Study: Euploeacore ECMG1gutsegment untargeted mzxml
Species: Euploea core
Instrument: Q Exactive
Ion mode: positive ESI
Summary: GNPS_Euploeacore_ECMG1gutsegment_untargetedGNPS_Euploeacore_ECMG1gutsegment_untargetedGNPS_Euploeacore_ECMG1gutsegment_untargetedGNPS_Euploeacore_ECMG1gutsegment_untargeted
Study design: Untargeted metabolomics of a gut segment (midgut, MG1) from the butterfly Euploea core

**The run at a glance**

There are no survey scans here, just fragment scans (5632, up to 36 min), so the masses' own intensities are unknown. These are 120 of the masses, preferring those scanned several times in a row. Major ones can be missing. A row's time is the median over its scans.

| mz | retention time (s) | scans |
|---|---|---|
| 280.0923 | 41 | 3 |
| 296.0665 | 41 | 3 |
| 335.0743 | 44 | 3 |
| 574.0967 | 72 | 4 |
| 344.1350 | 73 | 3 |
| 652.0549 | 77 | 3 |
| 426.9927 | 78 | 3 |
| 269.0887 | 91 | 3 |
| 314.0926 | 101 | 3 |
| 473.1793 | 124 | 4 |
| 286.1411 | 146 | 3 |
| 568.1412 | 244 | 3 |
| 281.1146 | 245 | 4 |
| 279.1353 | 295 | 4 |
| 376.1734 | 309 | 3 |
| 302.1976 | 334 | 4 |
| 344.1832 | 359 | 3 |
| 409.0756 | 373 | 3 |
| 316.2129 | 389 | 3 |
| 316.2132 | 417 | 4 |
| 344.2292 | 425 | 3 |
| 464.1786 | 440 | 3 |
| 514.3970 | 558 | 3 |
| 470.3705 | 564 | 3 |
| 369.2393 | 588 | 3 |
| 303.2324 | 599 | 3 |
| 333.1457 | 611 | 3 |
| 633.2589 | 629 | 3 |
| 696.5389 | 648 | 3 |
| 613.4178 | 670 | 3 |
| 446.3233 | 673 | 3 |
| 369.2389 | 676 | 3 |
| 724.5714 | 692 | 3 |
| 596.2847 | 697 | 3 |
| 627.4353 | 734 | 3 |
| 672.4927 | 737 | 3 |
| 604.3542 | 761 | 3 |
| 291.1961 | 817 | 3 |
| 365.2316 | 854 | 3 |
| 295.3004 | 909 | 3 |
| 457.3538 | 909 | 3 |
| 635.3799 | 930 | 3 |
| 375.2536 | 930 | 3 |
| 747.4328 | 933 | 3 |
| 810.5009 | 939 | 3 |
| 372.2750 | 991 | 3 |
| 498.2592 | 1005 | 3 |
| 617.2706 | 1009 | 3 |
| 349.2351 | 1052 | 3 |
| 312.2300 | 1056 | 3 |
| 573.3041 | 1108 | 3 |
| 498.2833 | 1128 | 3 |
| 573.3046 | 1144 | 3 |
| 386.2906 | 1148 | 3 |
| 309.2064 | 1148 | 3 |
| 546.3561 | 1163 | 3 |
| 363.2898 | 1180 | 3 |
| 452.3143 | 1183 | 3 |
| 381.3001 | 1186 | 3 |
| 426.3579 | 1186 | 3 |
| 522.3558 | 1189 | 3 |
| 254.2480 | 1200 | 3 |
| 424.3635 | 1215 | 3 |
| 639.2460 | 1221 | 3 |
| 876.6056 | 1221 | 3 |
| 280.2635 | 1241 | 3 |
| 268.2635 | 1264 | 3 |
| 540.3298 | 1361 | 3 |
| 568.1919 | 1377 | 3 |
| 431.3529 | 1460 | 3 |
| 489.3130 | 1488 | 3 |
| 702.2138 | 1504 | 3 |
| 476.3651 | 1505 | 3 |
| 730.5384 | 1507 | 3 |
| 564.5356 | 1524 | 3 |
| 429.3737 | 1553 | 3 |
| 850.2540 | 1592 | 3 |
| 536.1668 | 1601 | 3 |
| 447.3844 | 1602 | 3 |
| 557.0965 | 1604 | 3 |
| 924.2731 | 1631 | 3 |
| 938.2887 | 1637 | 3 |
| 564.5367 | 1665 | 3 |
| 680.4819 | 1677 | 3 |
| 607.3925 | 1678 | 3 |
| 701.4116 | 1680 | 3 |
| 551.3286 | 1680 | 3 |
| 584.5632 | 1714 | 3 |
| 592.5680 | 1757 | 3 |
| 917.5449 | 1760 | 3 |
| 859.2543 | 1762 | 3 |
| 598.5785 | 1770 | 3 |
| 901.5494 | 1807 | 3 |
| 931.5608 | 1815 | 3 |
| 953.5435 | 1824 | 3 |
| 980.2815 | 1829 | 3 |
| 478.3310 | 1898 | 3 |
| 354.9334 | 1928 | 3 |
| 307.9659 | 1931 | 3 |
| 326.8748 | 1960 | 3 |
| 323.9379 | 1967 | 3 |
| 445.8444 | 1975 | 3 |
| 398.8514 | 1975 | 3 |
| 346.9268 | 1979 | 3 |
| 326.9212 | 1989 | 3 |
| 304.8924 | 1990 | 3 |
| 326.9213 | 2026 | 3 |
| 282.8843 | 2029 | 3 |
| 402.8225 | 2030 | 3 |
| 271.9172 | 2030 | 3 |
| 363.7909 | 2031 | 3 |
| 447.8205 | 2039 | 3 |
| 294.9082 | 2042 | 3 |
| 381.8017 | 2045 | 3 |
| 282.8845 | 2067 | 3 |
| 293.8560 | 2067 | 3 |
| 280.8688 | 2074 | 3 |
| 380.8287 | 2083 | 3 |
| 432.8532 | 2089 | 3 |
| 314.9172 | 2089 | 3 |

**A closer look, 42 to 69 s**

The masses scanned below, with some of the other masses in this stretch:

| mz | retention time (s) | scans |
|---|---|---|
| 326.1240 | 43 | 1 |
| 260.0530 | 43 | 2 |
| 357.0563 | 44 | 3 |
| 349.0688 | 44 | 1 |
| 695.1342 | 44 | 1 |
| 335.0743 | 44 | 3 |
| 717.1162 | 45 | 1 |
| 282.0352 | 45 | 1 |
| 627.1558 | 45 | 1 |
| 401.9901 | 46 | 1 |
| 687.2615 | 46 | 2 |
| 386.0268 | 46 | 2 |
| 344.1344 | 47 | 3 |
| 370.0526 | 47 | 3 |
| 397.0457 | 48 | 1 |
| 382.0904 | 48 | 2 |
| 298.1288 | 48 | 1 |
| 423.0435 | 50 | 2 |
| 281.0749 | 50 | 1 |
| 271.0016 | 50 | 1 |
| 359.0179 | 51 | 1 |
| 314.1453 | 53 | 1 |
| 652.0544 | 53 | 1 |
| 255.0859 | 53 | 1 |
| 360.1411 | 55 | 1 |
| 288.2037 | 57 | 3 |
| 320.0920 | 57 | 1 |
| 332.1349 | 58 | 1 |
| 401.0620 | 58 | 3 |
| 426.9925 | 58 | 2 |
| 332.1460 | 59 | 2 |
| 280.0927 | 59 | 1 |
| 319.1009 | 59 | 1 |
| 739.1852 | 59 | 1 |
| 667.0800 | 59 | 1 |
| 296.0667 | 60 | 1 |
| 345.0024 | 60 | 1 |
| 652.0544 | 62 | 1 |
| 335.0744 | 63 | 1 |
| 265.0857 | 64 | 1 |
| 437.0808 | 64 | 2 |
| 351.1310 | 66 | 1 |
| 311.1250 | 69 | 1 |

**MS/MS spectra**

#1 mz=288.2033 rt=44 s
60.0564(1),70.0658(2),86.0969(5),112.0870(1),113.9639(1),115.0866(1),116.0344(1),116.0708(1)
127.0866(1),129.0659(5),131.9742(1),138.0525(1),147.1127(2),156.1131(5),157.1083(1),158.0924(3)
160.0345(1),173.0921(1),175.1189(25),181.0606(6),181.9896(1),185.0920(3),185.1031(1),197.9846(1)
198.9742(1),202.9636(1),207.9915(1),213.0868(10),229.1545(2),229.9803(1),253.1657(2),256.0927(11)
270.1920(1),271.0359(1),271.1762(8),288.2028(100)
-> C12H26N5O3+; most likely C12H25N5O3 as [M+H]+. No structure assigned. Class: Carboxylic acids and derivatives.
Fragment ions: 70.0658 = C4H8N+; 86.0969 = C5H12N+; 116.0344 = C4H6NO3+ (loss of C8H20N4); 116.0708 = C5H10NO2+ (loss of C7H16N4O); 129.0659 = C5H9N2O2+ (loss of C7H17N3O); 147.1127 = C6H15N2O2+ (loss of C6H11N3O); 156.1131 = C7H14N3O+ (loss of C5H12N2O2); 158.0924 = C6H12N3O2+ (loss of C6H14N2O); 173.0921 = C7H13N2O3+ (loss of C5H13N3); 175.1189 = C6H15N4O2+ (loss of C6H11NO); 185.0920 = C8H13N2O3+ (loss of C4H13N3); 229.1545 = C11H21N2O3+ (loss of CH5N3); 253.1657 = C12H21N4O2+ (loss of H2O + NH3); 270.1920 = C12H24N5O2+ (loss of H2O); 271.1762 = C12H23N4O3+ (loss of NH3); 288.2028 = precursor
Chance of each structure for C12H25N5O3 [M+H]+: LR dipeptide, CC(C)CC(N)C(=O)NC(CCCN=C(N)N)C(=O)O (28%); isoleucylarginine, CCC(C)C(N)C(=O)NC(CCCN=C(N)N)C(=O)O (19%); something else (53%)

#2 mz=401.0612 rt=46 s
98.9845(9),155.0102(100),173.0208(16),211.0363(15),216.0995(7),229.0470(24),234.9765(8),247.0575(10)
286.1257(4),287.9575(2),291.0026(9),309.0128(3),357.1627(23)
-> [M+H]+ of C9H22O13P2; best candidate, uncertain: bis(glycerophospho)glycerol, O=P(O)(OCC(O)CO)OCC(O)COP(=O)(O)OCC(O)CO.
Fragment ions: 98.9845 = H4O4P+; 155.0102 = C3H8O5P+; 173.0208 = C3H10O6P+; 211.0363 = C6H12O6P+; 229.0470 = C6H14O7P+ (loss of C3H9O6P); 234.9765 = C3H9O8P2+ (loss of C6H14O5); 247.0575 = C6H16O8P+ (loss of C3H7O5P); 291.0026 = C6H13O9P2+
Chance of each structure for C9H22O13P2 [M+H]+: bis(glycerophospho)glycerol, O=P(O)(OCC(O)CO)OCC(O)COP(=O)(O)OCC(O)CO (59%); O=P(O)(OCC(O)CO)OP(=O)(OCC(O)CO)OCC(O)CO (8%); something else (33%)

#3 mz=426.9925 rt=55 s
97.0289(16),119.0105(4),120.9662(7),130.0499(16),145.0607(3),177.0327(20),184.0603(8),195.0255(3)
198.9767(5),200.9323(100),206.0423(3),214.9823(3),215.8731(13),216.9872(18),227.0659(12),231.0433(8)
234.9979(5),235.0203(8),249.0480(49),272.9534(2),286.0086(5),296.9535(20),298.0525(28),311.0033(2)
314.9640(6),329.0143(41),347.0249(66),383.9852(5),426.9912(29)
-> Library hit: Uridine 5'-diphosphate; C9H14N2O12P2; [M+Na]+; O=c1nc(O)ccn1C1OC(COP(=O)(O)OP(=O)(O)O)C(O)C1O. Isomers are not excluded.
Fragment ions: 97.0289 = C5H5O2+; 119.0105 = C5H4NaO2+; 184.0603 = C8H10NO4+; 198.9767 = C5H5NaO5P+; 216.9872 = C5H7NaO6P+; 227.0659 = C9H11N2O5+ (piece *CC1OC(n2ccc(O)nc2=O)C(O)C1O); 234.9979 = C5H9NaO7P+ (loss of C4H5N2O5P); 329.0143 = C9H11N2NaO8P+ (loss of H3PO4); 347.0249 = C9H13N2NaO9P+ (loss of HPO3); 383.9852 = C8H13NNaO11P2+ (loss of HNCO); 426.9912 = precursor

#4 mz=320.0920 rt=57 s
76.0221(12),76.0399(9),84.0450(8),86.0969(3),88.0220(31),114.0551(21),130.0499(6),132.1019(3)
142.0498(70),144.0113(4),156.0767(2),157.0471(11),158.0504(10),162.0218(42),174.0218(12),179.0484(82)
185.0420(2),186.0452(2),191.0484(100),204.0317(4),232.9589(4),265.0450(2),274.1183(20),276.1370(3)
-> C11H18N3O6S+; most likely C11H17N3O6S as [M+H]+. No structure assigned. Class: Carboxylic acids and derivatives.
Fragment ions: 76.0221 = C2H6NS+; 76.0399 = C2H6NO2+; 84.0450 = C4H6NO+; 88.0220 = C3H6NS+; 114.0551 = C5H8NO2+; 130.0499 = C5H8NO3+ (loss of C6H10N2O3S); 142.0498 = C6H8NO3+ (loss of C5H10N2O3S); 162.0218 = C5H8NO3S+ (loss of C6H10N2O3); 174.0218 = C6H8NO3S+ (loss of C5H10N2O3); 179.0484 = C5H11N2O3S+ (loss of C6H7NO3); 191.0484 = C6H11N2O3S+ (loss of C5H7NO3)
Chance of each structure for C11H17N3O6S [M+H]+: NC(CSCN1C(=O)CCC1C(=O)O)C(=O)NCC(=O)O (19%); something else (81%)

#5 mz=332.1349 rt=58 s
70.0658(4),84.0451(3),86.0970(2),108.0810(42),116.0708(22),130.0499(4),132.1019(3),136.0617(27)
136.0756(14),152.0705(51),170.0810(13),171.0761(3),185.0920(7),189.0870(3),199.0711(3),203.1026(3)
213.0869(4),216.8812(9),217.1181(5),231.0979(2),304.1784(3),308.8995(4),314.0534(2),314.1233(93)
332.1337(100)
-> C14H22NO8+; most likely C14H21NO8 as [M+H]+. No structure assigned.
Fragment ions: 70.0658 = C4H8N+; 108.0810 = C7H10N+; 116.0708 = C5H10NO2+; 130.0499 = C5H8NO3+; 136.0756 = C8H10NO+ (loss of C6H12O7); 152.0705 = C8H10NO2+ (loss of C6H12O6); 170.0810 = C8H12NO3+ (loss of C6H10O5); 314.1233 = C14H20NO7+ (loss of H2O); 332.1337 = precursor

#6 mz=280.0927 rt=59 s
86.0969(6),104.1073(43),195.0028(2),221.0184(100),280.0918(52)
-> [M+Na]+ of C8H20NO6P: Glycero-3-phosphocholine, C[N+](C)(C)CCOP(=O)([O-])OCC(O)CO.
Fragment ions: 86.0969 = C5H12N+ (loss of C3H8NaO6P); 104.1073 = C5H14NO+ choline; 221.0184 = C5H11NaO6P+ (piece *CCOP(=O)([O-])OCC(O)CO); 280.0918 = precursor
Chance of each structure for C8H20NO6P [M+Na]+: Glycero-3-phosphocholine, C[N+](C)(C)CCOP(=O)([O-])OCC(O)CO (98%); something else (2%)

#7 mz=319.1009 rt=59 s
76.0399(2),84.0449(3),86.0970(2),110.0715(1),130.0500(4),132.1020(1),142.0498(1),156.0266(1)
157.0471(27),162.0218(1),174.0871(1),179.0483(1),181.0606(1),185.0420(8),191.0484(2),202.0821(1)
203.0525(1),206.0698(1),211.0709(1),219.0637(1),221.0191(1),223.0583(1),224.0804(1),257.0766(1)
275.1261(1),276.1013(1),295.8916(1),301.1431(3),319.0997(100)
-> Precursor loses C6H10O5 to 157.0471. Small ions: 130.0500 C5H8NO3+, 86.0970 C5H12N+, 84.0449 C4H6NO+, 76.0399 C2H6NO2+.

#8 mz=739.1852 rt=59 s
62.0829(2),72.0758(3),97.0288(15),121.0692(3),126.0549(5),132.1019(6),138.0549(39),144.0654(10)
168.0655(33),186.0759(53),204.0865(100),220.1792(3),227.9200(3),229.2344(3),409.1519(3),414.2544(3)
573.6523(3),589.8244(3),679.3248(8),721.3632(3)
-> Small ions: 144.0654 C6H10NO3+, 97.0288 C5H5O2+. Ranked ion formulas (unconfirmed): C31H35N2O19+, score 0.26.

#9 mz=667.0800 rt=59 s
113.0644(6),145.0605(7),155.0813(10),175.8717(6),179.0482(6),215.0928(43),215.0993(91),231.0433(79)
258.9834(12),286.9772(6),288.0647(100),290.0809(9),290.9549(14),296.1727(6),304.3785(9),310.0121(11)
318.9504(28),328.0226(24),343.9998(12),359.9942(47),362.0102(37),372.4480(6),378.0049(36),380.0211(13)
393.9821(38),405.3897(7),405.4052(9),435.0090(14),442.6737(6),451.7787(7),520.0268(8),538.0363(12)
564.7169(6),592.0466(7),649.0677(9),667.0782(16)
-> Precursor loses C5H7NO3 to 538.0363. Small ions: 145.0605 C5H9N2O3+.

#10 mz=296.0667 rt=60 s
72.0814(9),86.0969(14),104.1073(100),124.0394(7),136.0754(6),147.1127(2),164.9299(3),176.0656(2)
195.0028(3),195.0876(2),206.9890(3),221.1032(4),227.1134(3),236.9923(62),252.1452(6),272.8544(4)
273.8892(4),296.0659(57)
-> Elutes with scan 6, and the two masses fit one molecule, C8H20NO6P, as [M+Na]+ there and [M+K]+ here. [M+K]+ of C8H20NO6P: Glycero-3-phosphocholine, C[N+](C)(C)CCOP(=O)([O-])OCC(O)CO. Class: Glycerophospholipids.
Fragment ions: 72.0814 = C4H10N+; 86.0969 = C5H12N+; 104.1073 = C5H14NO+ choline; 124.0394 = C6H6NO2+; 136.0754 = C8H10NO+; 236.9923 = C5H11KO6P+ (piece *CCOP(=O)([O-])OCC(O)CO); 296.0659 = precursor
Chance of each structure for C8H20NO6P [M+K]+: Glycero-3-phosphocholine, C[N+](C)(C)CCOP(=O)([O-])OCC(O)CO (91%); something else (9%)

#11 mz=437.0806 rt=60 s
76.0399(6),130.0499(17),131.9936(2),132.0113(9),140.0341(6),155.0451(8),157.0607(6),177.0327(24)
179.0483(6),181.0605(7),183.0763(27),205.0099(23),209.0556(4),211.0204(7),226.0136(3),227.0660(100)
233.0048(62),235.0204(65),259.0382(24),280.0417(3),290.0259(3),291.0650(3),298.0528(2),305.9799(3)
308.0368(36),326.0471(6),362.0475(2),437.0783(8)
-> Precursor loses C5H7NO3 to 308.0368. Small ions: 157.0607 C6H9N2O3+, 155.0451 C6H7N2O3+, 140.0341 C6H6NO3+, 130.0499 C5H8NO3+, 76.0399 C2H6NO2+. Ranked ion formulas (unconfirmed): C22H17N2O6S+, score 0.22.

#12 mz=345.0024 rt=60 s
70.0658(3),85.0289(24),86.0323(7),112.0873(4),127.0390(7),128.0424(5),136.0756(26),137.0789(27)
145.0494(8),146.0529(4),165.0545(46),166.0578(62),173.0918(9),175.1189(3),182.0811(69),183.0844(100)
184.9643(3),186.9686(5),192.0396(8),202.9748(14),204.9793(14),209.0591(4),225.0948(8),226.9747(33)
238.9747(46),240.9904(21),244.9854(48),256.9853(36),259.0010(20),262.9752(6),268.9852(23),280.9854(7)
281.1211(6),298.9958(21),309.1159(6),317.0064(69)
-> Precursor loses CO to 317.0064, CH2O2 to 298.9958, C3H2O3 to 259.0010. Small ions: 85.0289 C4H5O2+.

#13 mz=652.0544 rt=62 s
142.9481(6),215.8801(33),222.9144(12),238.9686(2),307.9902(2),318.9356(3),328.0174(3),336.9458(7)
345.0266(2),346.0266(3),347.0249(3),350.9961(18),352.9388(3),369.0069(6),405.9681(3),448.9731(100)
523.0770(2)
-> Likely inorganic or metal-containing ion.

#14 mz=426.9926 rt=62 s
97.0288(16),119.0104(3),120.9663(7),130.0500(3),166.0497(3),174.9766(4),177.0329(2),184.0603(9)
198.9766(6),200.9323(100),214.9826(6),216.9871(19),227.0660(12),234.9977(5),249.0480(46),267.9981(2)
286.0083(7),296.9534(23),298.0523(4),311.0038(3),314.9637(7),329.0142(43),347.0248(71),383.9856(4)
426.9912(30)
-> [M+Na]+ of Uridine 5'-diphosphate (C9H14N2O12P2); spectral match. O=c1nc(O)ccn1C1OC(COP(=O)(O)OP(=O)(O)O)C(O)C1O.
Fragment ions: 97.0288 = C5H5O2+; 119.0104 = C5H4NaO2+; 166.0497 = C8H8NO3+; 174.9766 = C3H5NaO5P+; 184.0603 = C8H10NO4+; 198.9766 = C5H5NaO5P+; 216.9871 = C5H7NaO6P+; 227.0660 = C9H11N2O5+ (piece *CC1OC(n2ccc(O)nc2=O)C(O)C1O); 329.0142 = C9H11N2NaO8P+ (loss of H3PO4); 347.0248 = C9H13N2NaO9P+ (loss of HPO3); 383.9856 = C8H13NNaO11P2+ (loss of HNCO); 426.9912 = precursor

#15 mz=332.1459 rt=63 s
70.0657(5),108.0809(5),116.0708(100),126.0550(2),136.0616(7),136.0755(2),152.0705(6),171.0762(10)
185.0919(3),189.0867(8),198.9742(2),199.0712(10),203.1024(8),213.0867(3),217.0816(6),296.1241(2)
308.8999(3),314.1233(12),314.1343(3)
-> Tentatively Glu-Ser-Pro, NC(CCC(=O)O)C(=O)NC(CO)C(=O)N1CCCC1C(=O)O or a related isomer (C13H21N3O7, [M+H]+).
Fragment ions: 70.0657 = C4H8N+; 108.0809 = C7H10N+; 116.0708 = C5H10NO2+; 152.0705 = C8H10NO2+ (loss of C5H12N2O5); 171.0762 = C7H11N2O3+ (loss of C6H11NO4); 189.0867 = C7H13N2O4+ (loss of C6H9NO3); 199.0712 = C8H11N2O4+ (loss of C5H11NO3); 203.1024 = C8H15N2O4+ (loss of C5H7NO3); 217.0816 = C8H13N2O5+ (loss of C5H9NO2)

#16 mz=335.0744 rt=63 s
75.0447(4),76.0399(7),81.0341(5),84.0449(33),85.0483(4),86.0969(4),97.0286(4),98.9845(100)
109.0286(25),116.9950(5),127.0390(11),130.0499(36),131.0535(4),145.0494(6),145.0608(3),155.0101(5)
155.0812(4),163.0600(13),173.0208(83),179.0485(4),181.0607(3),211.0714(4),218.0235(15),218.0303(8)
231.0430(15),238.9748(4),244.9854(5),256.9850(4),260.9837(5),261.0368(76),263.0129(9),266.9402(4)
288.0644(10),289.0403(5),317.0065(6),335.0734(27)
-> C9H20O11P+; most likely C9H19O11P as [M+H]+. No structure assigned.
Fragment ions: 75.0447 = C3H7O2+; 81.0341 = C5H5O+; 98.9845 = H4O4P+; 109.0286 = C6H5O2+; 127.0390 = C6H7O3+; 145.0494 = C6H9O4+; 155.0101 = C3H8O5P+ (loss of C6H12O6); 163.0600 = C6H11O5+ (loss of C3H9O6P); 173.0208 = C3H10O6P+ (loss of C6H10O5); 261.0368 = C6H14O9P+ (loss of C3H6O2); 335.0734 = precursor
Chance of each structure for C9H19O11P [M+H]+: Glycerylphosphoinositol, O=P(O)(OCC(O)CO)OC1C(O)C(O)C(O)C(O)C1O (39%); O=P(O)(OCC(O)CO)OC1OC(CO)C(O)C(O)C1O (4%); O=P(O)(OC(CO)CO)OC1C(O)C(O)C(O)C(O)C1O (in silico) (3%); something else (54%)

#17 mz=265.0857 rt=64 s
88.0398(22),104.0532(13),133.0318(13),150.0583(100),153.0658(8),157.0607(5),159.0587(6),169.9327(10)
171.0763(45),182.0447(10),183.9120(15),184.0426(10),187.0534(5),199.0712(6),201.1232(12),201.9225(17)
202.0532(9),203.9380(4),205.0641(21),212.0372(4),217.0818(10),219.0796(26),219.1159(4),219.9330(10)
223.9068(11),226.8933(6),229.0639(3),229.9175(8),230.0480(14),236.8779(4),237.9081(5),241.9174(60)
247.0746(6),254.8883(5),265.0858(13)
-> Likely Asp-Met, CSCCC(NC(=O)C(N)CC(=O)O)C(=O)O or a close isomer (C9H16N2O5S, [M+H]+).
Fragment ions: 88.0398 = C3H6NO2+ (loss of C6H11NO3S); 104.0532 = C4H10NS+ (loss of C5H7NO5); 133.0318 = C5H9O2S+ (loss of C4H8N2O3); 150.0583 = C5H12NO2S+ (loss of C4H5NO3); 153.0658 = C7H9N2O2+; 157.0607 = C6H9N2O3+ (loss of C3H8O2S); 159.0587 = C6H11N2OS+ (loss of C3H6O4); 171.0763 = C7H11N2O3+ (loss of C2H6O2S); 182.0447 = C8H8NO4+; 184.0426 = C8H10NO2S+; 187.0534 = C7H11N2O2S+ (loss of C2H6O3); 199.0712 = C8H11N2O4+; 201.1232 = C9H17N2O3+ (loss of O2S); 202.0532 = C8H12NO3S+ (loss of CH5NO2); 205.0641 = C7H13N2O3S+ (loss of C2H4O2); 217.0818 = C8H13N2O5+ (loss of CH4S); 219.0796 = C8H15N2O3S+ (loss of CH2O2); 230.0480 = C9H12NO4S+ (loss of H2O + NH3); 247.0746 = C9H15N2O4S+ (loss of H2O); 265.0858 = precursor

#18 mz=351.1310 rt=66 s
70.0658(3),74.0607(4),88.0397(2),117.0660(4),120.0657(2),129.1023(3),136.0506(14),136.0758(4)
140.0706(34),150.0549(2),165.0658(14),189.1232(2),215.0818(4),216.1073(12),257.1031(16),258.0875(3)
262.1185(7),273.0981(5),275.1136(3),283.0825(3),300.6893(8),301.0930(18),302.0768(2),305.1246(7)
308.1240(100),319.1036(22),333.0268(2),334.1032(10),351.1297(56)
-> Ion formula probably C15H19N4O6+.
Fragment ions: 136.0506 = C6H6N3O+; 136.0758 = C8H10NO+; 140.0706 = C7H10NO2+; 165.0658 = C8H9N2O2+ (loss of C7H10N2O4); 215.0818 = C12H11N2O2+ (loss of C3H8N2O4); 262.1185 = C13H16N3O3+ (loss of C2H3NO3); 273.0981 = C13H13N4O3+ (loss of C2H6O3); 301.0930 = C14H13N4O4+; 305.1246 = C14H17N4O4+ (loss of CH2O2); 308.1240 = C14H18N3O5+ (loss of HNCO); 319.1036 = C14H15N4O5+ (loss of CH4O); 334.1032 = C15H16N3O6+ (loss of NH3); 351.1297 = precursor

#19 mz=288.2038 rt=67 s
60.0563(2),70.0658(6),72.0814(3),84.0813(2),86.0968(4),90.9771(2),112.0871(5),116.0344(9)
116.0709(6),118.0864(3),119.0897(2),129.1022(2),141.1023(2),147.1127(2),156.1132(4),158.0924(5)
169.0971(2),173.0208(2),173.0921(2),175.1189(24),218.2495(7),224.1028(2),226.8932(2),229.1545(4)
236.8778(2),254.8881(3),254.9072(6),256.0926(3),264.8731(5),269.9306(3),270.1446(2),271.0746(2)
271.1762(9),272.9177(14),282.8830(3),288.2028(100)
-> C12H26N5O3+; most likely C12H25N5O3 as [M+H]+. No structure assigned.
Fragment ions: 70.0658 = C4H8N+; 72.0814 = C4H10N+; 84.0813 = C5H10N+; 86.0968 = C5H12N+; 112.0871 = C5H10N3+ (loss of C7H16N2O3); 116.0344 = C4H6NO3+ (loss of C8H20N4); 116.0709 = C5H10NO2+ (loss of C7H16N4O); 118.0864 = C5H12NO2+ (loss of C7H14N4O); 129.1022 = C6H13N2O+ (loss of C6H13N3O2); 141.1023 = C7H13N2O+ (loss of C5H13N3O2); 147.1127 = C6H15N2O2+ (loss of C6H11N3O); 156.1132 = C7H14N3O+ (loss of C5H12N2O2); 158.0924 = C6H12N3O2+ (loss of C6H14N2O); 169.0971 = C8H13N2O2+ (loss of C4H13N3O); 173.0921 = C7H13N2O3+ (loss of C5H13N3); 175.1189 = C6H15N4O2+ (loss of C6H11NO); 229.1545 = C11H21N2O3+ (loss of CH5N3); 271.1762 = C12H23N4O3+ (loss of NH3); 288.2028 = precursor
Chance of each structure for C12H25N5O3 [M+H]+: LR dipeptide, CC(C)CC(N)C(=O)NC(CCCN=C(N)N)C(=O)O (31%); isoleucylarginine, CCC(C)C(N)C(=O)NC(CCCN=C(N)N)C(=O)O (8%); Arginylleucine, CC(C)CC(NC(=O)C(N)CCCNC(=N)N)C(=O)O (5%); something else (56%)

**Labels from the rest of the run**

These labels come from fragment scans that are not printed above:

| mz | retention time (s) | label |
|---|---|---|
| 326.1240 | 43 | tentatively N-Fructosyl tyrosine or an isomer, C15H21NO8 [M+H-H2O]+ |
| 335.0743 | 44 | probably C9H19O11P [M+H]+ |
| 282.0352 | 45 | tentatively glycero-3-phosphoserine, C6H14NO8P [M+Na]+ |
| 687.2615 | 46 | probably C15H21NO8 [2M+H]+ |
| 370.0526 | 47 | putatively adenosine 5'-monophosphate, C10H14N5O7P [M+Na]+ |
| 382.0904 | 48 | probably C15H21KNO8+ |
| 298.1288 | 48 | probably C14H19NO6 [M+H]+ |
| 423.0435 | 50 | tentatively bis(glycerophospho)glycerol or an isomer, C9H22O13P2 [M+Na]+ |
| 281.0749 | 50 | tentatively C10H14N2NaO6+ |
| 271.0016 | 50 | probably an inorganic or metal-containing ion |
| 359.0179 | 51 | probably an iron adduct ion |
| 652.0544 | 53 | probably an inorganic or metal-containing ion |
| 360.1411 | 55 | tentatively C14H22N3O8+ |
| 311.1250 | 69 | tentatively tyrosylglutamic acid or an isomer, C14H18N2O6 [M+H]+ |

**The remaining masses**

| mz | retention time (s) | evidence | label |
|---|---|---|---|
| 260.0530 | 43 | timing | probably [M+H]+ of the molecule that gives 282.0352 (tentatively glycero-3-phosphoserine) |
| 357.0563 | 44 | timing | probably [M+Na]+ of the molecule that gives 335.0743 (C9H19O11P) |
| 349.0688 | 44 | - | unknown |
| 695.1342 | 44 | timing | probably [2M+H]+ of the molecule that gives 370.0526 (putatively adenosine 5'-monophosphate) |
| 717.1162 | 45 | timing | probably [2M+Na]+ of the molecule that gives 370.0526 (putatively adenosine 5'-monophosphate) |
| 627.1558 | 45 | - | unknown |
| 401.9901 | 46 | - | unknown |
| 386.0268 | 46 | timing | probably [M+K]+ of the molecule that gives 370.0526 (putatively adenosine 5'-monophosphate) |
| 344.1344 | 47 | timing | probably [M+H]+ of the molecule that gives 326.1240 (tentatively N-Fructosyl tyrosine or an isomer) |
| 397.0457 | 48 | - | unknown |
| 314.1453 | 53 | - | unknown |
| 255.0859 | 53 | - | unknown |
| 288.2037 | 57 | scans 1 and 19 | probably C12H25N5O3 [M+H]+ |
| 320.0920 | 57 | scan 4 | probably C11H17N3O6S [M+H]+ |
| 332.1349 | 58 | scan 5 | probably C14H21NO8 [M+H]+ |
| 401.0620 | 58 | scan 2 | tentatively bis(glycerophospho)glycerol, C9H22O13P2 [M+H]+ |
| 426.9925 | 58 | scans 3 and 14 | putatively Uridine 5'-diphosphate, C9H14N2O12P2 [M+Na]+ |
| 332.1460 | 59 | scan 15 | tentatively Glu-Ser-Pro or an isomer, C13H21N3O7 [M+H]+ |
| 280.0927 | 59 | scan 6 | Glycero-3-phosphocholine, C8H20NO6P [M+Na]+ |
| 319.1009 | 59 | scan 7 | unknown |
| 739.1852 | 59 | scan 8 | unknown |
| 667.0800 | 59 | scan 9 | unknown |
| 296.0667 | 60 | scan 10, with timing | probably [M+K]+ of the molecule that gives 280.0927 (Glycero-3-phosphocholine) |
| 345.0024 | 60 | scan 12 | unknown |
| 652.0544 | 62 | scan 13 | probably an inorganic or metal-containing ion |
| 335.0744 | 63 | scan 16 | probably C9H19O11P [M+H]+ |
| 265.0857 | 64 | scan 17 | likely Asp-Met or an isomer, C9H16N2O5S [M+H]+ |
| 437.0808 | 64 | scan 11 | unknown |
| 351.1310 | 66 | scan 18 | tentatively C15H19N4O6+ |

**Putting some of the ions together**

- At 43 s, 2 masses probably come from one molecule, tentatively N-Fructosyl tyrosine or an isomer (C15H21NO8): 326.1240 [M+H-H2O]+ and 344.1344 [M+H]+.
- At 44 s, 2 masses probably come from one molecule, C9H19O11P: 335.0743 [M+H]+ and 357.0563 [M+Na]+.
- At 45 s, 2 masses probably come from one molecule, tentatively glycero-3-phosphoserine (C6H14NO8P): 282.0352 [M+Na]+ and 260.0530 [M+H]+.
- At 47 s, 4 masses probably come from one molecule, putatively adenosine 5'-monophosphate (C10H14N5O7P): 370.0526 [M+Na]+, 386.0268 [M+K]+, 695.1342 [2M+H]+ and 717.1162 [2M+Na]+.
- At 59 s, 2 masses probably come from one molecule, Glycero-3-phosphocholine (C8H20NO6P): 280.0927 [M+Na]+ and 296.0667 [M+K]+.